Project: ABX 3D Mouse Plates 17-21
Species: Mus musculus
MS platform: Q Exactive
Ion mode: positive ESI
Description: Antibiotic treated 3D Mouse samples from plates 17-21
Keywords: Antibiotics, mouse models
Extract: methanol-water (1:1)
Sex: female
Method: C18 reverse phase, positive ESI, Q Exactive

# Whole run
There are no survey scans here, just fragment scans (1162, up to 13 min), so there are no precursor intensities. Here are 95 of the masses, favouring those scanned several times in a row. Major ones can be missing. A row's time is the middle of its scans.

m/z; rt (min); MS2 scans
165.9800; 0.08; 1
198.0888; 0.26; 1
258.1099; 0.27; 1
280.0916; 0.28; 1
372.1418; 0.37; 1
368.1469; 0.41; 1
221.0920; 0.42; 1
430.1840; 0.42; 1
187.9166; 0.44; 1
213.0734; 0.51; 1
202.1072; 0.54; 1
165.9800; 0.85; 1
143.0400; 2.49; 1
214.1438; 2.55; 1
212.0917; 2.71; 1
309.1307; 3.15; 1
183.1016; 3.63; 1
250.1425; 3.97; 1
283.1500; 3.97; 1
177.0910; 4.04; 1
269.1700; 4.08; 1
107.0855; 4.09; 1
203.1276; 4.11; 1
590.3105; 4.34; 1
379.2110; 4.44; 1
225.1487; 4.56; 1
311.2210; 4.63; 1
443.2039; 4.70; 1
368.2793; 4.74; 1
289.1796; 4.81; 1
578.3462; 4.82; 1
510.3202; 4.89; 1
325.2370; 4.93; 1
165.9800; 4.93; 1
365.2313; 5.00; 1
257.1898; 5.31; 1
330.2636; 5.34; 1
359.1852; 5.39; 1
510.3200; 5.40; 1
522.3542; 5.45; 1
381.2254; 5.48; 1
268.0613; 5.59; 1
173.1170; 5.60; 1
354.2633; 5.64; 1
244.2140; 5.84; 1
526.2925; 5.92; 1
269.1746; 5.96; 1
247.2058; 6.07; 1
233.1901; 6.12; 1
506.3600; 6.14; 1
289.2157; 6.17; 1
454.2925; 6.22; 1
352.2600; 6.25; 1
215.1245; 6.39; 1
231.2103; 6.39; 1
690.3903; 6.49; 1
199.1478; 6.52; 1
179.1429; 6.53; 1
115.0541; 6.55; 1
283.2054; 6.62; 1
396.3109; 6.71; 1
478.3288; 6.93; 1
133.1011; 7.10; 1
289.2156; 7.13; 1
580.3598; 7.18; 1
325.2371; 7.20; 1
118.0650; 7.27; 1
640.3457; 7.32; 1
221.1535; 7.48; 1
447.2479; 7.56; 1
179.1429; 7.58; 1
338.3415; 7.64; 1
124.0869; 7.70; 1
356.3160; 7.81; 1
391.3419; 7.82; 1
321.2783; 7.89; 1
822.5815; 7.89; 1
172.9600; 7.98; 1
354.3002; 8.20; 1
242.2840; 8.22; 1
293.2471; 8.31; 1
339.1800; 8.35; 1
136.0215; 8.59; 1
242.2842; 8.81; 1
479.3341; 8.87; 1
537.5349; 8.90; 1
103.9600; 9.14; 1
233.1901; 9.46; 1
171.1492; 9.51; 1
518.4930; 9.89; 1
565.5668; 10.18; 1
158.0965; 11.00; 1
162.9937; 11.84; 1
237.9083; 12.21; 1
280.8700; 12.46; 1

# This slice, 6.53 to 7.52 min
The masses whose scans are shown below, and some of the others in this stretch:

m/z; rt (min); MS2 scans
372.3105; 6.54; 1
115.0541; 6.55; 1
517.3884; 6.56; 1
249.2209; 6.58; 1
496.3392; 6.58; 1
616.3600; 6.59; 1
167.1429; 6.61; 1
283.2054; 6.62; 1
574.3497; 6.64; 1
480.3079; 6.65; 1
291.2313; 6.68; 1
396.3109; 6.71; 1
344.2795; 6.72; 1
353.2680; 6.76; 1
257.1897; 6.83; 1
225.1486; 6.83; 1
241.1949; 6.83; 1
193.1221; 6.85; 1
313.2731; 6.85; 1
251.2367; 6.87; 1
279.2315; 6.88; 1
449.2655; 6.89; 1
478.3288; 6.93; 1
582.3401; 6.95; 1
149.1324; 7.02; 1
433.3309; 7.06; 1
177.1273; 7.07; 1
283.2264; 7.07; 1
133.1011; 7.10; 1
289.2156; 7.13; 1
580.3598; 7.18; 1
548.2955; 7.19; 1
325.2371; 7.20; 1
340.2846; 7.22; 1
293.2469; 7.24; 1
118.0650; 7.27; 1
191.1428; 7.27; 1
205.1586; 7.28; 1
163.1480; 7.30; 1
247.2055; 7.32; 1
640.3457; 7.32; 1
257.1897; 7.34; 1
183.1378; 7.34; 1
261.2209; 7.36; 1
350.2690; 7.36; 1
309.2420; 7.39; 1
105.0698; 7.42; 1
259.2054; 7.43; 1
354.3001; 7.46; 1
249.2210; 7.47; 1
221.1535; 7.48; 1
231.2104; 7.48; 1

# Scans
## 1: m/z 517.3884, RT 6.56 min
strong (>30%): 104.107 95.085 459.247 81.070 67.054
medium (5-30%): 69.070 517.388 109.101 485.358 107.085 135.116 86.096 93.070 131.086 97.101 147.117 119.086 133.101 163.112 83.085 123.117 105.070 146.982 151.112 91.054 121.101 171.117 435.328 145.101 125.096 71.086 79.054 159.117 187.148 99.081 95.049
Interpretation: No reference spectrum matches. No confident formula. Fragments with one fitting formula: 171.117 C13H15+, 163.112 C11H15O+, 159.117 C12H15+, 151.112 C10H15O+, 147.117 C11H15+, 145.101 C11H13+, 135.116 C10H15+, 133.101 C10H13+, 131.086 C10H11+, 125.096 C8H13O+, 123.117 C9H15+, 121.101 C9H13+, 119.086 C9H11+, 109.101 C8H13+, 107.085 C8H11+, 105.070 C8H9+, 104.107 C5H14NO+, 99.081 C6H11O+, 97.101 C7H13+, 95.085 C7H11+, 95.049 C6H7O+, 93.070 C7H9+, 91.054 C7H7+, 86.096 C5H12N+, 83.085 C6H11+, 81.070 C6H9+, 79.054 C6H7+, 71.086 C5H11+, 69.070 C5H9+, 67.054 C5H7+.

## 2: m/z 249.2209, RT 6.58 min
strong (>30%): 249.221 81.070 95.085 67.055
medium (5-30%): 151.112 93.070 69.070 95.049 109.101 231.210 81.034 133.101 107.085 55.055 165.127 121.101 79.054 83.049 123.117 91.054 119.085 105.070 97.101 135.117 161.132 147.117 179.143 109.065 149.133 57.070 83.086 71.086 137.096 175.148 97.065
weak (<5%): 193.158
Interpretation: Composition C17H29O+; not identified further.
Fragment ions:
55.055 = C4H7+
57.070 = C4H9+
67.055 = C5H7+
69.070 = C5H9+
71.086 = C5H11+
79.054 = C6H7+
81.034 = C5H5O+
81.070 = C6H9+
83.049 = C5H7O+
83.086 = C6H11+
91.054 = C7H7+
93.070 = C7H9+
95.049 = C6H7O+
95.085 = C7H11+
97.065 = C6H9O+
97.101 = C7H13+
105.070 = C8H9+
107.085 = C8H11+
109.065 = C7H9O+
109.101 = C8H13+
119.085 = C9H11+
121.101 = C9H13+
123.117 = C9H15+
133.101 = C10H13+
135.117 = C10H15+
137.096 = C9H13O+
147.117 = C11H15+
149.133 = C11H17+
151.112 = C10H15O+
161.132 = C12H17+
165.127 = C11H17O+
175.148 = C13H19+
179.143 = C12H19O+
193.158 = C13H21O+
231.210 = C17H27+
249.221 = precursor

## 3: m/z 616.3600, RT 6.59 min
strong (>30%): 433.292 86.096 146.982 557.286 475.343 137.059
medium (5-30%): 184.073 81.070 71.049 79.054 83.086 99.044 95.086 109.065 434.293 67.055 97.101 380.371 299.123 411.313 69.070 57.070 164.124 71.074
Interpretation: Composition C29H56NNaO9P+; not identified further.
Fragment ions:
57.070 = C4H9+
67.055 = C5H7+
69.070 = C5H9+
71.049 = C4H7O+
79.054 = C6H7+
81.070 = C6H9+
83.086 = C6H11+
86.096 = C5H12N+
95.086 = C7H11+
97.101 = C7H13+
99.044 = C5H7O2+
109.065 = C7H9O+
137.059 = C8H9O2+
146.982 = C2H5NaO4P+
433.292 = C24H42NaO5+
557.286 = C26H47NaO9P+

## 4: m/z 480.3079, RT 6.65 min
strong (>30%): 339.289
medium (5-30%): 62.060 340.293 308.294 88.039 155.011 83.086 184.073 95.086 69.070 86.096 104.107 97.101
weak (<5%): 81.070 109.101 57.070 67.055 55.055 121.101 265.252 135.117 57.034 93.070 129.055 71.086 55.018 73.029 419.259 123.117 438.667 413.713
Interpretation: Composition C23H47NO7P+; not identified further.
Fragment ions:
57.070 = C4H9+
62.060 = C2H8NO+
67.055 = C5H7+
69.070 = C5H9+
81.070 = C6H9+
83.086 = C6H11+
86.096 = C5H12N+
88.039 = C3H6NO2+
95.086 = C7H11+
97.101 = C7H13+
104.107 = C5H14NO+
109.101 = C8H13+
155.011 = C3H8O5P+
184.073 = C5H15NO4P+
308.294 = C20H38NO+
339.289 = C21H39O3+

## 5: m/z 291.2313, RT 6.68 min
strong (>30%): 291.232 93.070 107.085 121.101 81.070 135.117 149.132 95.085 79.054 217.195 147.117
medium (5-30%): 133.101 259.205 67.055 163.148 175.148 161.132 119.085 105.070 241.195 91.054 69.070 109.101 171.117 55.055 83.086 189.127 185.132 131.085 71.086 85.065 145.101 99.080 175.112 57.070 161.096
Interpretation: Composition C19H31O2+; not identified further.
Fragment ions:
55.055 = C4H7+
57.070 = C4H9+
67.055 = C5H7+
69.070 = C5H9+
71.086 = C5H11+
79.054 = C6H7+
81.070 = C6H9+
83.086 = C6H11+
85.065 = C5H9O+
91.054 = C7H7+
93.070 = C7H9+
95.085 = C7H11+
99.080 = C6H11O+
105.070 = C8H9+
107.085 = C8H11+
109.101 = C8H13+
119.085 = C9H11+
121.101 = C9H13+
131.085 = C10H11+
133.101 = C10H13+
135.117 = C10H15+
145.101 = C11H13+
147.117 = C11H15+
149.132 = C11H17+
161.096 = C11H13O+
161.132 = C12H17+
163.148 = C12H19+
175.112 = C12H15O+
175.148 = C13H19+
189.127 = C13H17O+
217.195 = C16H25+
241.195 = C18H25+
259.205 = C18H27O+
291.232 = precursor

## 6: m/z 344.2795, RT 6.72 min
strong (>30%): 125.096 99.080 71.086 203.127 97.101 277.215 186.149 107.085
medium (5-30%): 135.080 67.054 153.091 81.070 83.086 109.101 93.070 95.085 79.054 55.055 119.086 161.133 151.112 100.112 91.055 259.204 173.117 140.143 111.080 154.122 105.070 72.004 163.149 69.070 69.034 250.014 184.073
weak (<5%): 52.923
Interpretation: Composition C19H38NO4+; not identified further.
Fragment ions:
55.055 = C4H7+
67.054 = C5H7+
69.034 = C4H5O+
69.070 = C5H9+
71.086 = C5H11+
79.054 = C6H7+
81.070 = C6H9+
83.086 = C6H11+
91.055 = C7H7+
93.070 = C7H9+
95.085 = C7H11+
97.101 = C7H13+
99.080 = C6H11O+
105.070 = C8H9+
107.085 = C8H11+
109.101 = C8H13+
111.080 = C7H11O+
119.086 = C9H11+
125.096 = C8H13O+
135.080 = C9H11O+
151.112 = C10H15O+
153.091 = C9H13O2+
154.122 = C9H16NO+
161.133 = C12H17+
163.149 = C12H19+
173.117 = C9H17O3+
186.149 = C10H20NO2+
203.127 = C10H19O4+
277.215 = C18H29O2+

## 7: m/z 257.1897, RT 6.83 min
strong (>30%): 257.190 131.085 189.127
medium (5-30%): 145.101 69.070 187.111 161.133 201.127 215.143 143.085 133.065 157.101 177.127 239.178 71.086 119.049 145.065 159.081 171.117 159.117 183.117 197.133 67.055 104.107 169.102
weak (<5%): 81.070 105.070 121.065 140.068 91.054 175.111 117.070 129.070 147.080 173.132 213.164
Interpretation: Composition C18H25O+; not identified further.
Fragment ions:
67.055 = C5H7+
69.070 = C5H9+
71.086 = C5H11+
81.070 = C6H9+
91.054 = C7H7+
105.070 = C8H9+
117.070 = C9H9+
119.049 = C8H7O+
121.065 = C8H9O+
129.070 = C10H9+
131.085 = C10H11+
133.065 = C9H9O+
143.085 = C11H11+
145.065 = C10H9O+
145.101 = C11H13+
147.080 = C10H11O+
157.101 = C12H13+
159.081 = C11H11O+
159.117 = C12H15+
161.133 = C12H17+
169.102 = C13H13+
171.117 = C13H15+
173.132 = C13H17+
175.111 = C12H15O+
177.127 = C12H17O+
183.117 = C14H15+
187.111 = C13H15O+
189.127 = C13H17O+
197.133 = C15H17+
201.127 = C14H17O+
213.164 = C16H21+
215.143 = C15H19O+
239.178 = C18H23+
257.190 = precursor

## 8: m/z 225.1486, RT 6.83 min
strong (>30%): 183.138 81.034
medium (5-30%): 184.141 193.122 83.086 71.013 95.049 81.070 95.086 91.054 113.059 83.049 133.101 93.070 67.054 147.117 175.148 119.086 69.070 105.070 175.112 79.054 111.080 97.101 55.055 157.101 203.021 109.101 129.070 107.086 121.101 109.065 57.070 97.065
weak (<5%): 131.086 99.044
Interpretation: Composition C13H21O3+; not identified further.
Fragment ions:
55.055 = C4H7+
57.070 = C4H9+
67.054 = C5H7+
69.070 = C5H9+
71.013 = C3H3O2+
79.054 = C6H7+
81.034 = C5H5O+
81.070 = C6H9+
83.049 = C5H7O+
83.086 = C6H11+
91.054 = C7H7+
93.070 = C7H9+
95.049 = C6H7O+
95.086 = C7H11+
97.065 = C6H9O+
97.101 = C7H13+
99.044 = C5H7O2+
105.070 = C8H9+
107.086 = C8H11+
109.065 = C7H9O+
109.101 = C8H13+
111.080 = C7H11O+
113.059 = C6H9O2+
119.086 = C9H11+
121.101 = C9H13+
129.070 = C10H9+
131.086 = C10H11+
133.101 = C10H13+
147.117 = C11H15+
157.101 = C12H13+
175.112 = C12H15O+
183.138 = C11H19O2+
193.122 = C12H17O2+

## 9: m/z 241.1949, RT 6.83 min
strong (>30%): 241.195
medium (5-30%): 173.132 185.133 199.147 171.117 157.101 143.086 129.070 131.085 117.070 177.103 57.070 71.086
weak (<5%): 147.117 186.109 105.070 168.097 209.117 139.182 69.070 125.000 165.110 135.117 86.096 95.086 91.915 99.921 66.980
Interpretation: Composition C18H25+; not identified further.
Fragment ions:
57.070 = C4H9+
69.070 = C5H9+
71.086 = C5H11+
95.086 = C7H11+
105.070 = C8H9+
117.070 = C9H9+
129.070 = C10H9+
131.085 = C10H11+
135.117 = C10H15+
143.086 = C11H11+
147.117 = C11H15+
157.101 = C12H13+
171.117 = C13H15+
173.132 = C13H17+
185.133 = C14H17+
199.147 = C15H19+
241.195 = precursor

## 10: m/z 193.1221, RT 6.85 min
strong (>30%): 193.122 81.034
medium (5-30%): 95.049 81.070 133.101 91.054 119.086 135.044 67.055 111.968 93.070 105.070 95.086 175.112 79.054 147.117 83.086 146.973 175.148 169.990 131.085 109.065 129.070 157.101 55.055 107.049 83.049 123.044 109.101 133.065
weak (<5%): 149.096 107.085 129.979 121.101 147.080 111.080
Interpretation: Composition C12H17O2+; not identified further.
Fragment ions:
55.055 = C4H7+
67.055 = C5H7+
79.054 = C6H7+
81.034 = C5H5O+
81.070 = C6H9+
83.049 = C5H7O+
83.086 = C6H11+
91.054 = C7H7+
93.070 = C7H9+
95.049 = C6H7O+
95.086 = C7H11+
105.070 = C8H9+
107.049 = C7H7O+
107.085 = C8H11+
109.065 = C7H9O+
109.101 = C8H13+
111.080 = C7H11O+
119.086 = C9H11+
121.101 = C9H13+
123.044 = C7H7O2+
129.070 = C10H9+
131.085 = C10H11+
133.065 = C9H9O+
133.101 = C10H13+
135.044 = C8H7O2+
147.080 = C10H11O+
147.117 = C11H15+
149.096 = C10H13O+
157.101 = C12H13+
175.112 = C12H15O+
193.122 = precursor

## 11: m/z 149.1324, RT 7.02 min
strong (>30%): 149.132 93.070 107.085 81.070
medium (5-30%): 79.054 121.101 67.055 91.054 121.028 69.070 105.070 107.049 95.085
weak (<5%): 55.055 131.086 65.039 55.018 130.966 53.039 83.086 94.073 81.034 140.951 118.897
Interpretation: Composition C11H17+; not identified further.
Fragment ions:
55.055 = C4H7+
67.055 = C5H7+
69.070 = C5H9+
79.054 = C6H7+
81.070 = C6H9+
91.054 = C7H7+
93.070 = C7H9+
95.085 = C7H11+
105.070 = C8H9+
107.085 = C8H11+
121.101 = C9H13+
149.132 = precursor

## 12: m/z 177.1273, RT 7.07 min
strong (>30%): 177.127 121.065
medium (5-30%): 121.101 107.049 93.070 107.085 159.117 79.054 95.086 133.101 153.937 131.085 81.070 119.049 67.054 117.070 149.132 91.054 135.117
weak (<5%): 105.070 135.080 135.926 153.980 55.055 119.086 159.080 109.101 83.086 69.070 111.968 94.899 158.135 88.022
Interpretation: Composition C12H17O+; not identified further.
Fragment ions:
55.055 = C4H7+
67.054 = C5H7+
69.070 = C5H9+
79.054 = C6H7+
81.070 = C6H9+
83.086 = C6H11+
91.054 = C7H7+
93.070 = C7H9+
95.086 = C7H11+
105.070 = C8H9+
107.049 = C7H7O+
107.085 = C8H11+
109.101 = C8H13+
117.070 = C9H9+
119.049 = C8H7O+
119.086 = C9H11+
121.065 = C8H9O+
121.101 = C9H13+
131.085 = C10H11+
133.101 = C10H13+
135.080 = C9H11O+
135.117 = C10H15+
149.132 = C11H17+
159.117 = C12H15+
177.127 = precursor

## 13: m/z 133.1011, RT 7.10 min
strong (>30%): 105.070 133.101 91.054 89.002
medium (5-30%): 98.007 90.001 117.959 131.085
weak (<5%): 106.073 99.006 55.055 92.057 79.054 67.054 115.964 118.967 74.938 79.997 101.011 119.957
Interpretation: Composition C10H13+; not identified further.
Fragment ions:
91.054 = C7H7+
105.070 = C8H9+
133.101 = precursor

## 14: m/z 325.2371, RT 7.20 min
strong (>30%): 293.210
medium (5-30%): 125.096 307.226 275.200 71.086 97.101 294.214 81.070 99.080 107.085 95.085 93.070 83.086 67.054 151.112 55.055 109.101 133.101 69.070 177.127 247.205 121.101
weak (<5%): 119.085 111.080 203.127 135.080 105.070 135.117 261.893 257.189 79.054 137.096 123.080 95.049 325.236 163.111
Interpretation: Composition C19H33O4+; not identified further.
Fragment ions:
55.055 = C4H7+
67.054 = C5H7+
69.070 = C5H9+
71.086 = C5H11+
81.070 = C6H9+
83.086 = C6H11+
93.070 = C7H9+
95.085 = C7H11+
97.101 = C7H13+
99.080 = C6H11O+
105.070 = C8H9+
107.085 = C8H11+
109.101 = C8H13+
111.080 = C7H11O+
119.085 = C9H11+
121.101 = C9H13+
125.096 = C8H13O+
133.101 = C10H13+
135.080 = C9H11O+
151.112 = C10H15O+
177.127 = C12H17O+
203.127 = C10H19O4+
247.205 = C17H27O+
275.200 = C18H27O2+
293.210 = C18H29O3+
307.226 = C19H31O3+
325.236 = precursor

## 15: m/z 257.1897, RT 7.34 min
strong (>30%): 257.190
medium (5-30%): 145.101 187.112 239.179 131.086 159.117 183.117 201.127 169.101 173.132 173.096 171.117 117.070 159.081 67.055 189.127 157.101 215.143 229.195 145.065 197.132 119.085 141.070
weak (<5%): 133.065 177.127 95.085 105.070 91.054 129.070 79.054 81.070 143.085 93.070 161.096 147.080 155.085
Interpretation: Composition C18H25O+; not identified further.
Fragment ions:
67.055 = C5H7+
79.054 = C6H7+
81.070 = C6H9+
91.054 = C7H7+
93.070 = C7H9+
95.085 = C7H11+
105.070 = C8H9+
117.070 = C9H9+
119.085 = C9H11+
129.070 = C10H9+
131.086 = C10H11+
133.065 = C9H9O+
141.070 = C11H9+
143.085 = C11H11+
145.065 = C10H9O+
145.101 = C11H13+
147.080 = C10H11O+
155.085 = C12H11+
157.101 = C12H13+
159.081 = C11H11O+
159.117 = C12H15+
161.096 = C11H13O+
169.101 = C13H13+
171.117 = C13H15+
173.096 = C12H13O+
173.132 = C13H17+
177.127 = C12H17O+
183.117 = C14H15+
187.112 = C13H15O+
189.127 = C13H17O+
197.132 = C15H17+
201.127 = C14H17O+
215.143 = C15H19O+
229.195 = C17H25+
239.179 = C18H23+
257.190 = precursor

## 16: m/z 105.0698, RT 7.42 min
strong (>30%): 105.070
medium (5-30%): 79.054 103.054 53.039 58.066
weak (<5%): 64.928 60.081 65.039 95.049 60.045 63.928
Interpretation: Composition C8H9+; not identified further. May be an in-source fragment.
Fragment ions:
53.039 = C4H5+
65.039 = C5H5+
79.054 = C6H7+
105.070 = precursor

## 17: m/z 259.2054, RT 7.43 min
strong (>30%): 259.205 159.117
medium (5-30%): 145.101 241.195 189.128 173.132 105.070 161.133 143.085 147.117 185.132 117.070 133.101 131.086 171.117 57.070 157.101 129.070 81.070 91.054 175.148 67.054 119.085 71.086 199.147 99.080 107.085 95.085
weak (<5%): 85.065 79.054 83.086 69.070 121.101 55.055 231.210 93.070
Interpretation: Composition C18H27O+; not identified further.
Fragment ions:
55.055 = C4H7+
57.070 = C4H9+
67.054 = C5H7+
69.070 = C5H9+
71.086 = C5H11+
79.054 = C6H7+
81.070 = C6H9+
83.086 = C6H11+
85.065 = C5H9O+
91.054 = C7H7+
93.070 = C7H9+
95.085 = C7H11+
99.080 = C6H11O+
105.070 = C8H9+
107.085 = C8H11+
117.070 = C9H9+
119.085 = C9H11+
121.101 = C9H13+
129.070 = C10H9+
131.086 = C10H11+
133.101 = C10H13+
143.085 = C11H11+
145.101 = C11H13+
147.117 = C11H15+
157.101 = C12H13+
159.117 = C12H15+
161.133 = C12H17+
171.117 = C13H15+
173.132 = C13H17+
175.148 = C13H19+
185.132 = C14H17+
189.128 = C13H17O+
199.147 = C15H19+
231.210 = C17H27+
241.195 = C18H25+
259.205 = precursor

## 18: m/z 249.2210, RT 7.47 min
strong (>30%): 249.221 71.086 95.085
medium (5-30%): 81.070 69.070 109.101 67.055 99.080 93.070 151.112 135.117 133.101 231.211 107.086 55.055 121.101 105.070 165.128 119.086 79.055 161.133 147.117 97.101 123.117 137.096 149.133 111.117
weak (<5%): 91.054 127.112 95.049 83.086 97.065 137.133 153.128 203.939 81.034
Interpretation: Composition C17H29O+; not identified further.
Fragment ions:
55.055 = C4H7+
67.055 = C5H7+
69.070 = C5H9+
71.086 = C5H11+
79.055 = C6H7+
81.034 = C5H5O+
81.070 = C6H9+
83.086 = C6H11+
91.054 = C7H7+
93.070 = C7H9+
95.049 = C6H7O+
95.085 = C7H11+
97.065 = C6H9O+
97.101 = C7H13+
99.080 = C6H11O+
105.070 = C8H9+
107.086 = C8H11+
109.101 = C8H13+
111.117 = C8H15+
119.086 = C9H11+
121.101 = C9H13+
123.117 = C9H15+
127.112 = C8H15O+
133.101 = C10H13+
135.117 = C10H15+
137.096 = C9H13O+
137.133 = C10H17+
147.117 = C11H15+
149.133 = C11H17+
151.112 = C10H15O+
153.128 = C10H17O+
161.133 = C12H17+
165.128 = C11H17O+
231.211 = C17H27+
249.221 = precursor

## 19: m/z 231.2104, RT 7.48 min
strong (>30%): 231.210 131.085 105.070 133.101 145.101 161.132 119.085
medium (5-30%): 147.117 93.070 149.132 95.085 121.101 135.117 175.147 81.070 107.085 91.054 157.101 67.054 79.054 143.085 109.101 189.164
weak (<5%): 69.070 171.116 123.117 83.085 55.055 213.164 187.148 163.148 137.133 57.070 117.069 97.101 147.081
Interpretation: Composition C17H27+; not identified further.
Fragment ions:
55.055 = C4H7+
57.070 = C4H9+
67.054 = C5H7+
69.070 = C5H9+
79.054 = C6H7+
81.070 = C6H9+
83.085 = C6H11+
91.054 = C7H7+
93.070 = C7H9+
95.085 = C7H11+
97.101 = C7H13+
105.070 = C8H9+
107.085 = C8H11+
109.101 = C8H13+
117.069 = C9H9+
119.085 = C9H11+
121.101 = C9H13+
123.117 = C9H15+
131.085 = C10H11+
133.101 = C10H13+
135.117 = C10H15+
137.133 = C10H17+
145.101 = C11H13+
147.117 = C11H15+
149.132 = C11H17+
161.132 = C12H17+
163.148 = C12H19+
175.147 = C13H19+
187.148 = C14H19+
189.164 = C14H21+
231.210 = precursor

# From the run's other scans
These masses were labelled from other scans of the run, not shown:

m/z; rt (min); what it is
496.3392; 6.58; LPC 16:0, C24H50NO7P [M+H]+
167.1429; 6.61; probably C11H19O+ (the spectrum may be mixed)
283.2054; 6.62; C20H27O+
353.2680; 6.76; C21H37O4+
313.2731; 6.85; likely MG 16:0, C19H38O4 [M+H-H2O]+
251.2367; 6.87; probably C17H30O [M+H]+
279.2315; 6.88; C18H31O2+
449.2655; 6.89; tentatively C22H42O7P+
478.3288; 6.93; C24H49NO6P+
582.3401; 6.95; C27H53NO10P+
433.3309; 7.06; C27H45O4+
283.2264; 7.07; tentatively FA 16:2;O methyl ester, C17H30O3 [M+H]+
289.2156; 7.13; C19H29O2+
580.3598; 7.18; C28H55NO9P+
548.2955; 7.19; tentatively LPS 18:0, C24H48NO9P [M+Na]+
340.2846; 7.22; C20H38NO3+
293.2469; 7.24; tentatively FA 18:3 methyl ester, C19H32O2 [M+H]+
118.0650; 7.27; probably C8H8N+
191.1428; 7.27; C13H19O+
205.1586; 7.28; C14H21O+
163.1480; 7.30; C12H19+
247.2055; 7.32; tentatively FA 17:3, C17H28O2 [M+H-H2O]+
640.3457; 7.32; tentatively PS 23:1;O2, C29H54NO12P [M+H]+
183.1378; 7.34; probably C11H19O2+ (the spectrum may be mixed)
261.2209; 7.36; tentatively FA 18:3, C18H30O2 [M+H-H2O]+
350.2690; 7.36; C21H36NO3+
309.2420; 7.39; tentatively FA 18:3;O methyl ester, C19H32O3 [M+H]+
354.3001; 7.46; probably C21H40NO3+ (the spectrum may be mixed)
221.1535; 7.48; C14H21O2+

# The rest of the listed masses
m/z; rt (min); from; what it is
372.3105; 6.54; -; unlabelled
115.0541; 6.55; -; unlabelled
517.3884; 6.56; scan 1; unlabelled
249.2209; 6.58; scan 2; C17H29O+
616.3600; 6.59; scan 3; C29H56NNaO9P+
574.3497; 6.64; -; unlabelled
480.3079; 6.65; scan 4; C23H47NO7P+
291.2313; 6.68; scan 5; C19H31O2+
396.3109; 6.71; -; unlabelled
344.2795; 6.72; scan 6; C19H38NO4+
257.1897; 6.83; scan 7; C18H25O+
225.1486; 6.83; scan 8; C13H21O3+
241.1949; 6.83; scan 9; C18H25+
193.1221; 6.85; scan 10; C12H17O2+
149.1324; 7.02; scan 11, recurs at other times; C11H17+ (perhaps background, or a peak's tail)
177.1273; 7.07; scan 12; C12H17O+
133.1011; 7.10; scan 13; C10H13+
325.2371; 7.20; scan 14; C19H33O4+
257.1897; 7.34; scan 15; C18H25O+
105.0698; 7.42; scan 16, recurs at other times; C8H9+ (perhaps background, or a peak's tail)
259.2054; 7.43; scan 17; C18H27O+
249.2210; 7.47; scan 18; C17H29O+
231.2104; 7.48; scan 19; C17H27+